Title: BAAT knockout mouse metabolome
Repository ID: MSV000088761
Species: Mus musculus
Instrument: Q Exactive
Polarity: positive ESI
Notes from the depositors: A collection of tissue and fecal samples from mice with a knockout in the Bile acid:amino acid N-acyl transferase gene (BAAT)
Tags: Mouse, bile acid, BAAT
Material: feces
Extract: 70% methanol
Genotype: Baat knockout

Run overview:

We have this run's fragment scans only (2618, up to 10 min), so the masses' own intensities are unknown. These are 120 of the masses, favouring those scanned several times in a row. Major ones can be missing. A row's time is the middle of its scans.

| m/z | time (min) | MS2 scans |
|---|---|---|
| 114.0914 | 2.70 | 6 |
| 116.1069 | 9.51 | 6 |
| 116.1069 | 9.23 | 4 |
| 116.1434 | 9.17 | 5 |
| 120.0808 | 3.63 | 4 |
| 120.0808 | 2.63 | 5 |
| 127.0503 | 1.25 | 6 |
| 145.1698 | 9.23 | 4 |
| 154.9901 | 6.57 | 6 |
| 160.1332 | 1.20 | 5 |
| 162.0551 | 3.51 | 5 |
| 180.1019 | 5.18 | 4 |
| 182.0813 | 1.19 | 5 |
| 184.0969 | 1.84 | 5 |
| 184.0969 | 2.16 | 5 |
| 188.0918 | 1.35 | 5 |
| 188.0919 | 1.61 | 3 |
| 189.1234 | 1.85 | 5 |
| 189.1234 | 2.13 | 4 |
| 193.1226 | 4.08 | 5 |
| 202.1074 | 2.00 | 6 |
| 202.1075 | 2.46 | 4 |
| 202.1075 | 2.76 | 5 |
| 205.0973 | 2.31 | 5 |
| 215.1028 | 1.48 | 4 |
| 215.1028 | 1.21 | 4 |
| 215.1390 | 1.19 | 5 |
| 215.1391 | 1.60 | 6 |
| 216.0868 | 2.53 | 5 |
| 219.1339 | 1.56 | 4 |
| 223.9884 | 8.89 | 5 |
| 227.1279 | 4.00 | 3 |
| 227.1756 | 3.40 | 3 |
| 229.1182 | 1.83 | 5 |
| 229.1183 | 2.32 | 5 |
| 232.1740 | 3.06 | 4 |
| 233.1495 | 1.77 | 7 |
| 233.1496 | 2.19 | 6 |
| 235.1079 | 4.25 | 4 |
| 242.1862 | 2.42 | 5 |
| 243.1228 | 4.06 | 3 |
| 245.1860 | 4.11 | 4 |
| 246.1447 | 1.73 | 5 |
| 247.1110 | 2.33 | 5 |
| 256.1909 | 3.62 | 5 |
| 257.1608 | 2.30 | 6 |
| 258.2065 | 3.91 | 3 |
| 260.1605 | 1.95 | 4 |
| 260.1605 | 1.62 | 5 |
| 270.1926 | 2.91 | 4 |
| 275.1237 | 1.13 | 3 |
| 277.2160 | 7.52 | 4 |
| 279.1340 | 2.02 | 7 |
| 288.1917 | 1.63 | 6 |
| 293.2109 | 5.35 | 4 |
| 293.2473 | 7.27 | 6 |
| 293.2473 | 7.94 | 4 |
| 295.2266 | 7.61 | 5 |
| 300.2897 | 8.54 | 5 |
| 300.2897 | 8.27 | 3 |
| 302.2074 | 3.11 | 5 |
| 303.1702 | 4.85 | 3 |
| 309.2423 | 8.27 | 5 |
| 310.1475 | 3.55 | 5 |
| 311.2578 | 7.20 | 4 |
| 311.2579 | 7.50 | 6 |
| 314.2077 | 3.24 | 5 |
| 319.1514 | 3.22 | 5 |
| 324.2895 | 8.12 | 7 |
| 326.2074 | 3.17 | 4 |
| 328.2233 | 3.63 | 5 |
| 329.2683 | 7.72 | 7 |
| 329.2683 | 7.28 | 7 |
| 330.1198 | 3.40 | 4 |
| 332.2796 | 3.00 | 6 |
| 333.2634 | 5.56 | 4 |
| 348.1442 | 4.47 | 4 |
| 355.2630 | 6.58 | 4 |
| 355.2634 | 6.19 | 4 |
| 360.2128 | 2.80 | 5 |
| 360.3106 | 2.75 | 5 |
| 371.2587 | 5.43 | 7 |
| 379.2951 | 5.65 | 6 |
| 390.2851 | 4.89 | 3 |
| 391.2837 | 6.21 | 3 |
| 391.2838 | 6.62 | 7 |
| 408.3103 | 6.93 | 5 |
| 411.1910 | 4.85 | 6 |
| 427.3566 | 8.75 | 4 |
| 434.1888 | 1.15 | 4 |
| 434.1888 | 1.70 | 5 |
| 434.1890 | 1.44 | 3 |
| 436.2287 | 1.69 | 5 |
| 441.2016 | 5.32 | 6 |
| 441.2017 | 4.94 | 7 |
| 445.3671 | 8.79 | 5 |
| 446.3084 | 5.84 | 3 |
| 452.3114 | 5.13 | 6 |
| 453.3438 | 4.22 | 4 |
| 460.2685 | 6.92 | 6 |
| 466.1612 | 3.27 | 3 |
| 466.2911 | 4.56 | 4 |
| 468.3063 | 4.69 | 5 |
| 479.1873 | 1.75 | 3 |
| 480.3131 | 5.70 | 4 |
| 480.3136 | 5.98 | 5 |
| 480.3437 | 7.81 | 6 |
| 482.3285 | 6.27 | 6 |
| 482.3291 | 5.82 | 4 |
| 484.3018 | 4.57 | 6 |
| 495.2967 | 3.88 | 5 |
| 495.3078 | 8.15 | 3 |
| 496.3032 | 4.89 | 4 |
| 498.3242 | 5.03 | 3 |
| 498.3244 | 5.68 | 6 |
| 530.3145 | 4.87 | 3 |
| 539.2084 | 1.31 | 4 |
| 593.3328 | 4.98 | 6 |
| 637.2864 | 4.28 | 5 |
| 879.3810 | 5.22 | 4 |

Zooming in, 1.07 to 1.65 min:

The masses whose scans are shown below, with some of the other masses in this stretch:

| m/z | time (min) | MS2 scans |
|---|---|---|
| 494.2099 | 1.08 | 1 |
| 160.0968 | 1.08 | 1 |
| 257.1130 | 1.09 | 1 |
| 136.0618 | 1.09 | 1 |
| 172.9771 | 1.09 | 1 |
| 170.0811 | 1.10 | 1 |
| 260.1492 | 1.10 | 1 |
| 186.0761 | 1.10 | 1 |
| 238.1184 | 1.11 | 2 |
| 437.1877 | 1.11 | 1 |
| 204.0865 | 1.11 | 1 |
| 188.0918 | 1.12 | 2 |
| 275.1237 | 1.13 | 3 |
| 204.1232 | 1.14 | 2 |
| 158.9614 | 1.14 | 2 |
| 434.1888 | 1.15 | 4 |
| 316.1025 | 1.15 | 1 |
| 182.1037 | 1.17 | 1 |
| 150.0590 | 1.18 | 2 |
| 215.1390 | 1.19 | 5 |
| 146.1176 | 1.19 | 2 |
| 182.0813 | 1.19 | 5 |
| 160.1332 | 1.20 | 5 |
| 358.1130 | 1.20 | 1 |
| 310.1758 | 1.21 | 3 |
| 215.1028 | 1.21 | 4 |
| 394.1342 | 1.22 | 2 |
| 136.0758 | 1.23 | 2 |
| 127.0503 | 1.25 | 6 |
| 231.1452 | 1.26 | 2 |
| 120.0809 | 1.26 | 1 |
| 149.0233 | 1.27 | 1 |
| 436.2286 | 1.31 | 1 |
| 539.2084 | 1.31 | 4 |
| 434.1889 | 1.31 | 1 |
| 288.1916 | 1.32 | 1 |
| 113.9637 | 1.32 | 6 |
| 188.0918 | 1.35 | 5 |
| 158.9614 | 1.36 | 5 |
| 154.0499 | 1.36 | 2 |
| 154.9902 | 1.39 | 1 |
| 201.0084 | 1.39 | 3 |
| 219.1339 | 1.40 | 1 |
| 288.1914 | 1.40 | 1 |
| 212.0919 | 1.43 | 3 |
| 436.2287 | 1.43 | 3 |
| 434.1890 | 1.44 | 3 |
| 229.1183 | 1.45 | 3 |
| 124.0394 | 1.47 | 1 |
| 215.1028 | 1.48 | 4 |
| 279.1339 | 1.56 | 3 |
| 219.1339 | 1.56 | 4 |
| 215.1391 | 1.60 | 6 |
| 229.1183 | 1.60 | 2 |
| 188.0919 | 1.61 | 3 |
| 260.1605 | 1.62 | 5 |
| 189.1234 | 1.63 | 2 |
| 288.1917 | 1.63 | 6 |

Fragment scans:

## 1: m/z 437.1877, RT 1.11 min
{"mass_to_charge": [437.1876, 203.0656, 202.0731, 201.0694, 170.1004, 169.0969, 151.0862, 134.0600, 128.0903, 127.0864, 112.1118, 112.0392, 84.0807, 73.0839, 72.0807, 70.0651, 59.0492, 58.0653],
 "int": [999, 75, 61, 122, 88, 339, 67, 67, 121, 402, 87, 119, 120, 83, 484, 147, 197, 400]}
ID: Small ions: 169.0969 C8H13N2O2+, 151.0862 C8H11N2O+, 127.0864 C6H11N2O+, 112.1118 C7H14N+, 112.0392 C5H6NO2+, 84.0807 C5H10N+, 72.0807 C4H10N+, 70.0651 C4H8N+, 59.0492 C3H7O+, 58.0653 C3H8N+. Ranked ion formulas (unconfirmed): C16H29N4O10+ 0.35.

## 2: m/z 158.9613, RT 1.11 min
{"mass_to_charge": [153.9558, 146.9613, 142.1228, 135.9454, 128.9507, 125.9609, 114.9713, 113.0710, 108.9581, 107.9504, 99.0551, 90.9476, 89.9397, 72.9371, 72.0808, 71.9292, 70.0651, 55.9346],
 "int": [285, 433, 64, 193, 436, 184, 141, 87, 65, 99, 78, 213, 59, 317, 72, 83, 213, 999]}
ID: Likely salt cluster ion.

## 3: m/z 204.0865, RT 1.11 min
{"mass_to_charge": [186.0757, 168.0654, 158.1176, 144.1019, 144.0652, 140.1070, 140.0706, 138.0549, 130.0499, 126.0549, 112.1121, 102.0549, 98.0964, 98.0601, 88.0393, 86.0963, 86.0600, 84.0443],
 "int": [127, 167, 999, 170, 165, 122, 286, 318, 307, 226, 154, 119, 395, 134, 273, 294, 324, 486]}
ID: Likely formula C8H13NO5 ([M+H]+, ion C8H14NO5+).
Peak assignments:
186.0757 C8H12NO4+ (loss of H2O)
168.0654 C8H10NO3+ (loss of 2 H2O)
144.0652 C6H10NO3+ (loss of C2H4O2)
140.0706 C7H10NO2+ (loss of CH2O2 + H2O)
138.0549 C7H8NO2+
130.0499 C5H8NO3+ (loss of C3H6O2)
126.0549 C6H8NO2+ (loss of C2H6O3)
102.0549 C4H8NO2+ (loss of C4H6O3)
98.0964 C6H12N+ (loss of C2H2O5)
98.0601 C5H8NO+ (loss of C3H6O4)
88.0393 C3H6NO2+ (loss of C5H8O3)
86.0963 C5H12N+ (loss of C3H2O5)
86.0600 C4H8NO+ (loss of C4H6O4)
84.0443 C4H6NO+ (loss of C4H8O4)
Possible structures for C8H13NO5 [M+H]+ (probability):
2-(propanoylamino)pentanedioic acid, CCC(=O)NC(CCC(=O)O)C(=O)O: 0.24
not listed: 0.76

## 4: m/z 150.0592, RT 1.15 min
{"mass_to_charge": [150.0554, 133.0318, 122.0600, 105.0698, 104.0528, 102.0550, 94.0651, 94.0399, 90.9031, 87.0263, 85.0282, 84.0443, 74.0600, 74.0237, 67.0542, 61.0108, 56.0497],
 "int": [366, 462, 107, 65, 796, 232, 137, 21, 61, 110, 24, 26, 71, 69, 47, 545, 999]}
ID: Precursor loses NH3 to 133.0318, CH2O2 to 104.0528, CH4S to 102.0550. Small ions: 102.0550 C4H8NO2+, 74.0600 C3H8NO+, 74.0237 C2H4NO2+, 56.0497 C3H6N+.

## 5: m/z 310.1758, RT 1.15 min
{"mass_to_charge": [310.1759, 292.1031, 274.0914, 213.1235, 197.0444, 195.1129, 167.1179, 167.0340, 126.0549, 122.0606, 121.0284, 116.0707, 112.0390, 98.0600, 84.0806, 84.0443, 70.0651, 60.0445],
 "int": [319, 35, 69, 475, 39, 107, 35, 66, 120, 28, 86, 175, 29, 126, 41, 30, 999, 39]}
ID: [M+H]+ of C15H23N3O4; probably Pro-Pro-Pro, O=C(O)C1CCCN1C(=O)C1CCCN1C(=O)C1CCCN1 or a near isomer. Likely class: Polypeptides.
Peak assignments:
310.1759 C15H24N3O4+ (precursor)
213.1235 C10H17N2O3+ (loss of C5H7NO)
195.1129 C10H15N2O2+ (loss of C5H9NO2)
167.0340 C8H7O4+ (loss of C7H17N3)
126.0549 C6H8NO2+ (loss of C9H16N2O2)
121.0284 C7H5O2+ (loss of C8H19N3O2)
116.0707 C5H10NO2+ (loss of C10H14N2O2)
98.0600 C5H8NO+
84.0806 C5H10N+
70.0651 C4H8N+

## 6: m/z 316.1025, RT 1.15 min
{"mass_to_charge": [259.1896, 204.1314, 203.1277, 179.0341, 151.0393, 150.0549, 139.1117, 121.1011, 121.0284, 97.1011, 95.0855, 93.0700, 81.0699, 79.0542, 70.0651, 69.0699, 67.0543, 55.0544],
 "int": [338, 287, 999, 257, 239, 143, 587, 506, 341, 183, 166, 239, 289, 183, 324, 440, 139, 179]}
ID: Composition C13H18NO8+; not identified further. A better scan would help confirm this.
Peak assignments:
179.0341 C9H7O4+ (loss of C4H11NO4)
151.0393 C8H7O3+ (loss of C5H11NO5)
150.0549 C8H8NO2+ (loss of C5H10O6)
139.1117 C9H15O+ (loss of C4H3NO7)
121.1011 C9H13+ (loss of C4H5NO8)
121.0284 C7H5O2+ (loss of C6H13NO6)
97.1011 C7H13+
95.0855 C7H11+
93.0700 C7H9+
81.0699 C6H9+
79.0542 C6H7+
70.0651 C4H8N+
69.0699 C5H9+
67.0543 C5H7+
55.0544 C4H7+
Possible structures (probability):
N-Acetyl-9-O-acetylneuraminic acid, CC(=O)NC1C(O)CC(O)(C(=O)O)OC1C(O)C(O)COC(C)=O as [M+H-2H2O]+: 0.18
5-N-Acetyl-9-O-acetyl-2-deoxy-2,3-didehydro-neuraminic acid, CC(=O)NC1C(O)C=C(C(=O)O)OC1C(O)C(O)COC(C)=O as [M+H-H2O]+: 0.12
CC(=O)NC1C(O)CC2(OC(C)=O)OC1C(C(O)CO)OC2=O as [M+H-H2O]+: 0.03
not listed: 0.67

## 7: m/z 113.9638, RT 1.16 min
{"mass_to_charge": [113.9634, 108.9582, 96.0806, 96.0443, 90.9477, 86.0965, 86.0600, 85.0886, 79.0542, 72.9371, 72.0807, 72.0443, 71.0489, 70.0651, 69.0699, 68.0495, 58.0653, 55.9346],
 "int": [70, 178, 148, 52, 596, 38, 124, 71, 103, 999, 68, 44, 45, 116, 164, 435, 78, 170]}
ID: Likely iron adduct ion: FeC2H4NO+.

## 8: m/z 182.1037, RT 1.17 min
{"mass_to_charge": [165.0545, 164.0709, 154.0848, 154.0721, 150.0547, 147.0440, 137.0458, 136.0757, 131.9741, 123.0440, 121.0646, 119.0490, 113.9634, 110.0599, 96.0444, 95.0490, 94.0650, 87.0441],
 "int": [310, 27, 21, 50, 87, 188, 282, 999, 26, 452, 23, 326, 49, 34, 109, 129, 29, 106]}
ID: Ion formula probably C7H12N5O+. This ion alone may not settle the call.

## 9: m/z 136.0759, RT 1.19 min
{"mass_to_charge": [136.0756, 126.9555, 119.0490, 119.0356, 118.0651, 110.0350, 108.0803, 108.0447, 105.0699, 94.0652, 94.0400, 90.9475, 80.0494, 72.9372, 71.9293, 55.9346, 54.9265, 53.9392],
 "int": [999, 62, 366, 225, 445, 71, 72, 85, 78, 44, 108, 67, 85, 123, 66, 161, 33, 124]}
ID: Composition C8H10NO+; not identified further. May be an in-source fragment.

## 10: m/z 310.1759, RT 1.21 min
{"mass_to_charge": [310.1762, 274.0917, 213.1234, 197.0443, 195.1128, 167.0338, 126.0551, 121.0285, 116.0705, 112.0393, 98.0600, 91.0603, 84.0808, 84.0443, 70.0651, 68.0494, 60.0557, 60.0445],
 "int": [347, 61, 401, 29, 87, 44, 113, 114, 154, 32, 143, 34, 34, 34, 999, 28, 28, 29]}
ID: [M+H]+ of C15H23N3O4; probably Pro-Pro-Pro, O=C(O)C1CCCN1C(=O)C1CCCN1C(=O)C1CCCN1 or a near isomer. Likely class: Polypeptides.
Peak assignments:
310.1762 C15H24N3O4+ (precursor)
213.1234 C10H17N2O3+ (loss of C5H7NO)
195.1128 C10H15N2O2+ (loss of C5H9NO2)
167.0338 C8H7O4+ (loss of C7H17N3)
126.0551 C6H8NO2+ (loss of C9H16N2O2)
121.0285 C7H5O2+ (loss of C8H19N3O2)
116.0705 C5H10NO2+ (loss of C10H14N2O2)
98.0600 C5H8NO+
70.0651 C4H8N+

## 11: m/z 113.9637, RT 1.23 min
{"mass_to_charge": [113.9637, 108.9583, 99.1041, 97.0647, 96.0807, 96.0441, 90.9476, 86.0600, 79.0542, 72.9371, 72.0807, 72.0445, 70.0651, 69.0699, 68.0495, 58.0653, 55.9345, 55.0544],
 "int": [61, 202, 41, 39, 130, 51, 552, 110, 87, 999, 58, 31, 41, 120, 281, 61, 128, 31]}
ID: Likely iron adduct ion: FeC2H4NO+.

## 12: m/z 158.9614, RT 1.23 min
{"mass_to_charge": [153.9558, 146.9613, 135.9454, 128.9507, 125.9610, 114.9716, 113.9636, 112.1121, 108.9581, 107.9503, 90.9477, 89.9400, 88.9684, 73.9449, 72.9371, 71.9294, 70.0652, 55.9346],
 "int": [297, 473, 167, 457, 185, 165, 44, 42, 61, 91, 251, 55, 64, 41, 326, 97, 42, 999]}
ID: Likely salt cluster ion.

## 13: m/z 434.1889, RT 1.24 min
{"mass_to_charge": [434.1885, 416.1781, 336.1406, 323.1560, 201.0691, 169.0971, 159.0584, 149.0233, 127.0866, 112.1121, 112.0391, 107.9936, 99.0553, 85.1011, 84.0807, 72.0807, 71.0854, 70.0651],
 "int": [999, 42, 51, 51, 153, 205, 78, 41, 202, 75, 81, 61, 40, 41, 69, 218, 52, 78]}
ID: Ion formula probably C17H32N5O4S2+.
Peak assignments:
434.1885 C17H32N5O4S2+ (precursor)
416.1781 C17H30N5O3S2+ (loss of H2O)
336.1406 C13H26N3O3S2+ (loss of C4H6N2O)
323.1560 C12H27N4O2S2+ (loss of C5H5NO2)
169.0971 C8H13N2O2+
159.0584 C6H11N2OS+
149.0233 C8H5O3+
127.0866 C6H11N2O+
112.1121 C7H14N+
112.0391 C5H6NO2+
107.9936 C2H6NS2+
99.0553 C4H7N2O+
85.1011 C6H13+
84.0807 C5H10N+
72.0807 C4H10N+
71.0854 C5H11+
70.0651 C4H8N+

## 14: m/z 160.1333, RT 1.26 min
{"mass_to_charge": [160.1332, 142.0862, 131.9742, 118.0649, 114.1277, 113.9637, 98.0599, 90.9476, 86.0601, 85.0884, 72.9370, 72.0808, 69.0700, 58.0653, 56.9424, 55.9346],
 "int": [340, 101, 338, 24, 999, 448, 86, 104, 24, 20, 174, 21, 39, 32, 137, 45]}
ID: Composition C8H18NO2+; not identified further.

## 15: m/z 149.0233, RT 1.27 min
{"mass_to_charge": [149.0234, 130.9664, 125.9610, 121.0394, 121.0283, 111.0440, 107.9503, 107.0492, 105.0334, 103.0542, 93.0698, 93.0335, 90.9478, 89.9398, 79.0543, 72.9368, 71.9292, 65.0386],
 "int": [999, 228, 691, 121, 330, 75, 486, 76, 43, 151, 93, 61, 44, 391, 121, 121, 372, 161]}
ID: Likely inorganic or metal-containing ion.

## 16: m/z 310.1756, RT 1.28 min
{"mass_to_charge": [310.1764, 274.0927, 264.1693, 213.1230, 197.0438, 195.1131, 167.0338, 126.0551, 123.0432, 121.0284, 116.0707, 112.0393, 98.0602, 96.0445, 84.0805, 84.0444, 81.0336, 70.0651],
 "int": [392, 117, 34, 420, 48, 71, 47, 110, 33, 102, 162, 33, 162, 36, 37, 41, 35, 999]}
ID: [M+H]+ of C15H23N3O4; probably Pro-Pro-Pro, O=C(O)C1CCCN1C(=O)C1CCCN1C(=O)C1CCCN1 or a near isomer. Likely class: Polypeptides.
Peak assignments:
310.1764 C15H24N3O4+ (precursor)
213.1230 C10H17N2O3+ (loss of C5H7NO)
195.1131 C10H15N2O2+ (loss of C5H9NO2)
167.0338 C8H7O4+ (loss of C7H17N3)
126.0551 C6H8NO2+ (loss of C9H16N2O2)
121.0284 C7H5O2+ (loss of C8H19N3O2)
116.0707 C5H10NO2+ (loss of C10H14N2O2)
98.0602 C5H8NO+
84.0444 C4H6NO+
70.0651 C4H8N+

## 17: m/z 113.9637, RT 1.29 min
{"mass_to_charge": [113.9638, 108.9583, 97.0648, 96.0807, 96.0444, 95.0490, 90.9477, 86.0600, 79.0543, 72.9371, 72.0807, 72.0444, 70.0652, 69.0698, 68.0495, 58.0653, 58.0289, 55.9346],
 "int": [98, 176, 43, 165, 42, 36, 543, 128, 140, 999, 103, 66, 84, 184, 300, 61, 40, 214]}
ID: Likely iron adduct ion: FeC2H4NO+.

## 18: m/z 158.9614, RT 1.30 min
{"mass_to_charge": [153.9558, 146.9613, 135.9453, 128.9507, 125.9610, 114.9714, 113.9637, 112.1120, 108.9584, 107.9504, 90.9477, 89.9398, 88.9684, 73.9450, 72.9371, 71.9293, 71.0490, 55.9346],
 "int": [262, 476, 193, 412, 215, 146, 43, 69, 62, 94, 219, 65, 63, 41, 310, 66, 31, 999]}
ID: Likely salt cluster ion.

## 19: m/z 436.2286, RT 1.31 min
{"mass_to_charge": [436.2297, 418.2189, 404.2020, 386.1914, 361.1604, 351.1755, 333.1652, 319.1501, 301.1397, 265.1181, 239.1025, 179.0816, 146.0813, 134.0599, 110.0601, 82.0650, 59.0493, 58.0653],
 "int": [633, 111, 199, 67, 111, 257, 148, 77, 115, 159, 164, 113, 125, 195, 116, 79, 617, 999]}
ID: Precursor loses H2O to 418.2189, CH4O to 404.2020. Small ions: 146.0813 C6H12NO3+, 110.0601 C6H8NO+, 82.0650 C5H8N+, 59.0493 C3H7O+, 58.0653 C3H8N+. Ranked ion formulas (unconfirmed): C18H34N3O9+ 0.44.

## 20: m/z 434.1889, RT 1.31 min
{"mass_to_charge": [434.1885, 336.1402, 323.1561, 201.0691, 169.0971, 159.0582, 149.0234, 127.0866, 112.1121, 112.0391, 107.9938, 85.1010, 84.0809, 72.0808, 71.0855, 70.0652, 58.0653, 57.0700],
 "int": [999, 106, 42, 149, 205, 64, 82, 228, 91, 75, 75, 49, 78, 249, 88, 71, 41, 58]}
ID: Ion formula probably C17H32N5O4S2+.
Peak assignments:
434.1885 C17H32N5O4S2+ (precursor)
336.1402 C13H26N3O3S2+ (loss of C4H6N2O)
323.1561 C12H27N4O2S2+ (loss of C5H5NO2)
169.0971 C8H13N2O2+
159.0582 C6H11N2OS+
149.0234 C8H5O3+
127.0866 C6H11N2O+
112.1121 C7H14N+
112.0391 C5H6NO2+
107.9938 C2H6NS2+
85.1010 C6H13+
84.0809 C5H10N+
72.0808 C4H10N+
71.0855 C5H11+
70.0652 C4H8N+
58.0653 C3H8N+
57.0700 C4H9+

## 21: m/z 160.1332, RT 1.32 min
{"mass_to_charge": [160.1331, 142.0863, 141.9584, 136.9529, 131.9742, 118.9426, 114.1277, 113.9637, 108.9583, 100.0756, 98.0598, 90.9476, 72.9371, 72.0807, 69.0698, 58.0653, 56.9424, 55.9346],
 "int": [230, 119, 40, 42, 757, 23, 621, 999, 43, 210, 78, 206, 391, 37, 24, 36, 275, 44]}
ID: Composition C8H18NO2+; not identified further. Much of the strong signal is not assigned to this ion.

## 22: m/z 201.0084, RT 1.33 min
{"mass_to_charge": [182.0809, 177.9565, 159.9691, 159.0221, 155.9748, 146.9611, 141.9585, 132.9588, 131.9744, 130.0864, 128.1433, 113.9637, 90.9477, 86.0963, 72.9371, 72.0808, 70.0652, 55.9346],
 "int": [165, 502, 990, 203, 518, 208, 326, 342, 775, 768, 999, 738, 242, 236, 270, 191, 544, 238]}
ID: Likely iron adduct ion: FeC6H11NO3+.

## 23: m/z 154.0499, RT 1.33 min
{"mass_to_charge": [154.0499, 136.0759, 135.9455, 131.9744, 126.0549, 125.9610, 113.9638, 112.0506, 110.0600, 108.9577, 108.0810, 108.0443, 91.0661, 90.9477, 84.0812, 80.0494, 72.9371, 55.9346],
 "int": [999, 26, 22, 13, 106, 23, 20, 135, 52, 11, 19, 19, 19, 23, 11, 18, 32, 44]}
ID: Composition C7H8NO3+; not identified further.

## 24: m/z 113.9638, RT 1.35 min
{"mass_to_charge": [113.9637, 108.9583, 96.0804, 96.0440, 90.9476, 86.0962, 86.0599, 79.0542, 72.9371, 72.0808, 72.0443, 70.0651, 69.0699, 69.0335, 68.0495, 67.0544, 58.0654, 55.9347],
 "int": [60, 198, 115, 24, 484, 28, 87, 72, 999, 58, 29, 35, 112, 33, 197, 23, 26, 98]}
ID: Likely iron adduct ion: FeC2H4NO+.

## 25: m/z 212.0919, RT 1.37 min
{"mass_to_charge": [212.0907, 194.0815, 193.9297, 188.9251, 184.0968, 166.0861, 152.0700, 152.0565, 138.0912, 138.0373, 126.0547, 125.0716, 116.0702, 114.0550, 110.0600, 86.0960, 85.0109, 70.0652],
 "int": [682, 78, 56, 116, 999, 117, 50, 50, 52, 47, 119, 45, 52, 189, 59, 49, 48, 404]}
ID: Composition C10H14NO4+; not identified further.
Peak assignments:
212.0907 C10H14NO4+ (precursor)
194.0815 C10H12NO3+ (loss of H2O)
184.0968 C9H14NO3+ (loss of CO)
166.0861 C9H12NO2+ (loss of CH2O2)
152.0700 C8H10NO2+ (loss of C2H4O2)
138.0912 C8H12NO+ (loss of C2H2O3)
126.0547 C6H8NO2+ (loss of C4H6O2)
116.0702 C5H10NO2+ (loss of C5H4O2)
114.0550 C5H8NO2+ (loss of C5H6O2)
110.0600 C6H8NO+ (loss of C4H6O3)
70.0652 C4H8N+ (loss of C6H6O4)

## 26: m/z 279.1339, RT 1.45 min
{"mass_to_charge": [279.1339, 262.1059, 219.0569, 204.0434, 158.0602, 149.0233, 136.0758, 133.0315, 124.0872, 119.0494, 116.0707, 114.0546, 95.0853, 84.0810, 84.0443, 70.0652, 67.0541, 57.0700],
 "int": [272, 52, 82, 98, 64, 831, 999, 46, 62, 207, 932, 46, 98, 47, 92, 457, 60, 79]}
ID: Formula C14H18N2O4, ion [M+H]+. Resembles tyrosyl-proline (NC(Cc1ccc(O)cc1)C(=O)N1CCCC1C(=O)O) but not peak for peak; possibly an isomer. (Organic acids and derivatives > Carboxylic acids and derivatives).
Peak assignments:
279.1339 C14H19N2O4+ (precursor)
149.0233 C8H5O3+ (loss of C6H14N2O)
136.0758 C8H10NO+ (loss of C6H9NO3)
119.0494 C8H7O+ (loss of C6H12N2O3)
116.0707 C5H10NO2+ (loss of C9H9NO2)
114.0546 C5H8NO2+ (loss of C9H11NO2)
70.0652 C4H8N+

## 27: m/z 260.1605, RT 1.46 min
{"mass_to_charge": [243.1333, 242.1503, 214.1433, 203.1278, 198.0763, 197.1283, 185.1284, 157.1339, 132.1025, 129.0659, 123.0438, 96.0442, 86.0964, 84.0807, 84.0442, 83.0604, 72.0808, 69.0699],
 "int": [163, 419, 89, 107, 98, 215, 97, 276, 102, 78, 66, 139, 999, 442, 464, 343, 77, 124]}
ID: Likely formula C11H21N3O4 ([M+H]+, ion C11H22N3O4+). Likely class: Carboxylic acids and derivatives.
Peak assignments:
243.1333 C11H19N2O4+ (loss of NH3)
242.1503 C11H20N3O3+ (loss of H2O)
203.1278 C10H19O4+ (loss of CH3N3)
197.1283 C10H17N2O2+ (loss of CH5NO2)
185.1284 C9H17N2O2+ (loss of C2H5NO2)
157.1339 C8H17N2O+ (loss of C3H5NO3)
132.1025 C6H14NO2+ (loss of C5H8N2O2)
129.0659 C5H9N2O2+ (loss of C6H13NO2)
123.0438 C7H7O2+
96.0442 C5H6NO+ (loss of C6H16N2O3)
86.0964 C5H12N+ (loss of C6H10N2O4)
84.0807 C5H10N+ (loss of C6H12N2O4)
84.0442 C4H6NO+ (loss of C7H16N2O3)
83.0604 C4H7N2+ (loss of C7H15NO4)
72.0808 C4H10N+ (loss of C7H12N2O4)
69.0699 C5H9+ (loss of C6H13N3O4)
Possible structures for C11H21N3O4 [M+H]+ (probability):
Gln-Ile, CCC(C)C(NC(=O)C(N)CCC(N)=O)C(=O)O: 0.15
Gln-Leu, CC(C)CC(NC(=O)C(N)CCC(N)=O)C(=O)O: 0.04
not listed: 0.81

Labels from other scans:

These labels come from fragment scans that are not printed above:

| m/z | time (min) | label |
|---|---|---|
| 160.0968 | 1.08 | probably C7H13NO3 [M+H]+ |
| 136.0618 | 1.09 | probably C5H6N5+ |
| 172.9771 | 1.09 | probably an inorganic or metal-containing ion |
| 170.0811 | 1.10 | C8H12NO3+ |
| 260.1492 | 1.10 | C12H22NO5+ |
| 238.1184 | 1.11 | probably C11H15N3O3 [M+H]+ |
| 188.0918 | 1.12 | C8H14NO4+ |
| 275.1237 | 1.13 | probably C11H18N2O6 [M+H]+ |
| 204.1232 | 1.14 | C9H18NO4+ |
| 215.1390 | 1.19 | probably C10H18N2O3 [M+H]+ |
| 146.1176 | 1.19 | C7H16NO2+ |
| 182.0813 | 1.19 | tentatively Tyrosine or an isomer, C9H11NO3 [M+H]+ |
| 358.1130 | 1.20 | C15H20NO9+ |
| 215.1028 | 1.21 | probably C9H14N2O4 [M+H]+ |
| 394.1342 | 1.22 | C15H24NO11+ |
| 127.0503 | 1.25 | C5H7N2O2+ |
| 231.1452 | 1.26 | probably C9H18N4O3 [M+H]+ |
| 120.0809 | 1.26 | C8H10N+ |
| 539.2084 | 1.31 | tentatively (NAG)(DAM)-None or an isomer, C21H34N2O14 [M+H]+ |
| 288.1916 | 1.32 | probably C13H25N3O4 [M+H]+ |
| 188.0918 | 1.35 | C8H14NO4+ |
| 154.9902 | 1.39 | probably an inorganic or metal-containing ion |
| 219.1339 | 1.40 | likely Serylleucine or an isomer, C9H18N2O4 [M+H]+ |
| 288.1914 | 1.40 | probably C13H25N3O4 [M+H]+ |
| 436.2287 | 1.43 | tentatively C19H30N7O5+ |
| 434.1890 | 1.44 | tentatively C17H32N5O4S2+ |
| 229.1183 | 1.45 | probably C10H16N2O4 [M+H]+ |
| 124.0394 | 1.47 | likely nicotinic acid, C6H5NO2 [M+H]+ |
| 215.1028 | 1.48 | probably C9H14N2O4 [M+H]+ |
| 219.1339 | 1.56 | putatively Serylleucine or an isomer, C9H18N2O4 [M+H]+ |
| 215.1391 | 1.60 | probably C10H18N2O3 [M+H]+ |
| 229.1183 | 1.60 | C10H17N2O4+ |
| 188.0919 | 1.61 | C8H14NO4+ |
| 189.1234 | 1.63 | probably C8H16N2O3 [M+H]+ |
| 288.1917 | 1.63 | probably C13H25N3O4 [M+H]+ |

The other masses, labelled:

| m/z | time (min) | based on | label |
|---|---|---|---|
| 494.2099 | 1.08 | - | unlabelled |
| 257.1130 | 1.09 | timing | probably [M+H-H2O]+ of the molecule that gives 275.1237 (C11H18N2O6) |
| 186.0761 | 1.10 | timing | probably [M+H-H2O]+ of the molecule that gives 204.0865 (C8H13NO5) |
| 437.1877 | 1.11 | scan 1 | unlabelled |
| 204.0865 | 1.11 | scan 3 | probably C8H13NO5 [M+H]+ |
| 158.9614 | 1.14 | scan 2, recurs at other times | probably a salt cluster ion (perhaps background, or a peak's tail) |
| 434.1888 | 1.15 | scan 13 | tentatively C17H32N5O4S2+ |
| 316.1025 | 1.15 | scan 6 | probably C13H18NO8+ |
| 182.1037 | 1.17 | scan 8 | tentatively C7H12N5O+ |
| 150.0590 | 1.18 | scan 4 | unlabelled |
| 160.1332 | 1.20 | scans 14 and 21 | probably C8H18NO2+ |
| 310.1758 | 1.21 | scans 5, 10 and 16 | likely Pro-Pro-Pro or an isomer, C15H23N3O4 [M+H]+ |
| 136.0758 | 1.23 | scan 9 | probably C8H10NO+ |
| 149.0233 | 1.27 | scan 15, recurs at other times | probably an inorganic or metal-containing ion (perhaps background, or a peak's tail) |
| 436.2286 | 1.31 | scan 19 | unlabelled |
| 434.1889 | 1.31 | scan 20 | tentatively C17H32N5O4S2+ |
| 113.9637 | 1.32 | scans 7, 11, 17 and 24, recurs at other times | probably an iron adduct ion (perhaps background, or a peak's tail) |
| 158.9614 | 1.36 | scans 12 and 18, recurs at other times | probably a salt cluster ion (perhaps background, or a peak's tail) |
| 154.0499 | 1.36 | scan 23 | probably C7H8NO3+ |
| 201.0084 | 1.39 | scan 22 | probably an iron adduct ion |
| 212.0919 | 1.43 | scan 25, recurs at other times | C10H14NO4+ (perhaps background, or a peak's tail) |
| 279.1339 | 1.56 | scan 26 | tentatively tyrosyl-proline or an isomer, C14H18N2O4 [M+H]+ |
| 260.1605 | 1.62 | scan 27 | probably C11H21N3O4 [M+H]+ |

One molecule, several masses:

- At 1.11 min, 2 masses probably come from one molecule, C8H13NO5: 204.0865 [M+H]+ and 186.0761 [M+H-H2O]+.
- At 1.13 min, 2 masses probably come from one molecule, C11H18N2O6: 275.1237 [M+H]+ and 257.1130 [M+H-H2O]+.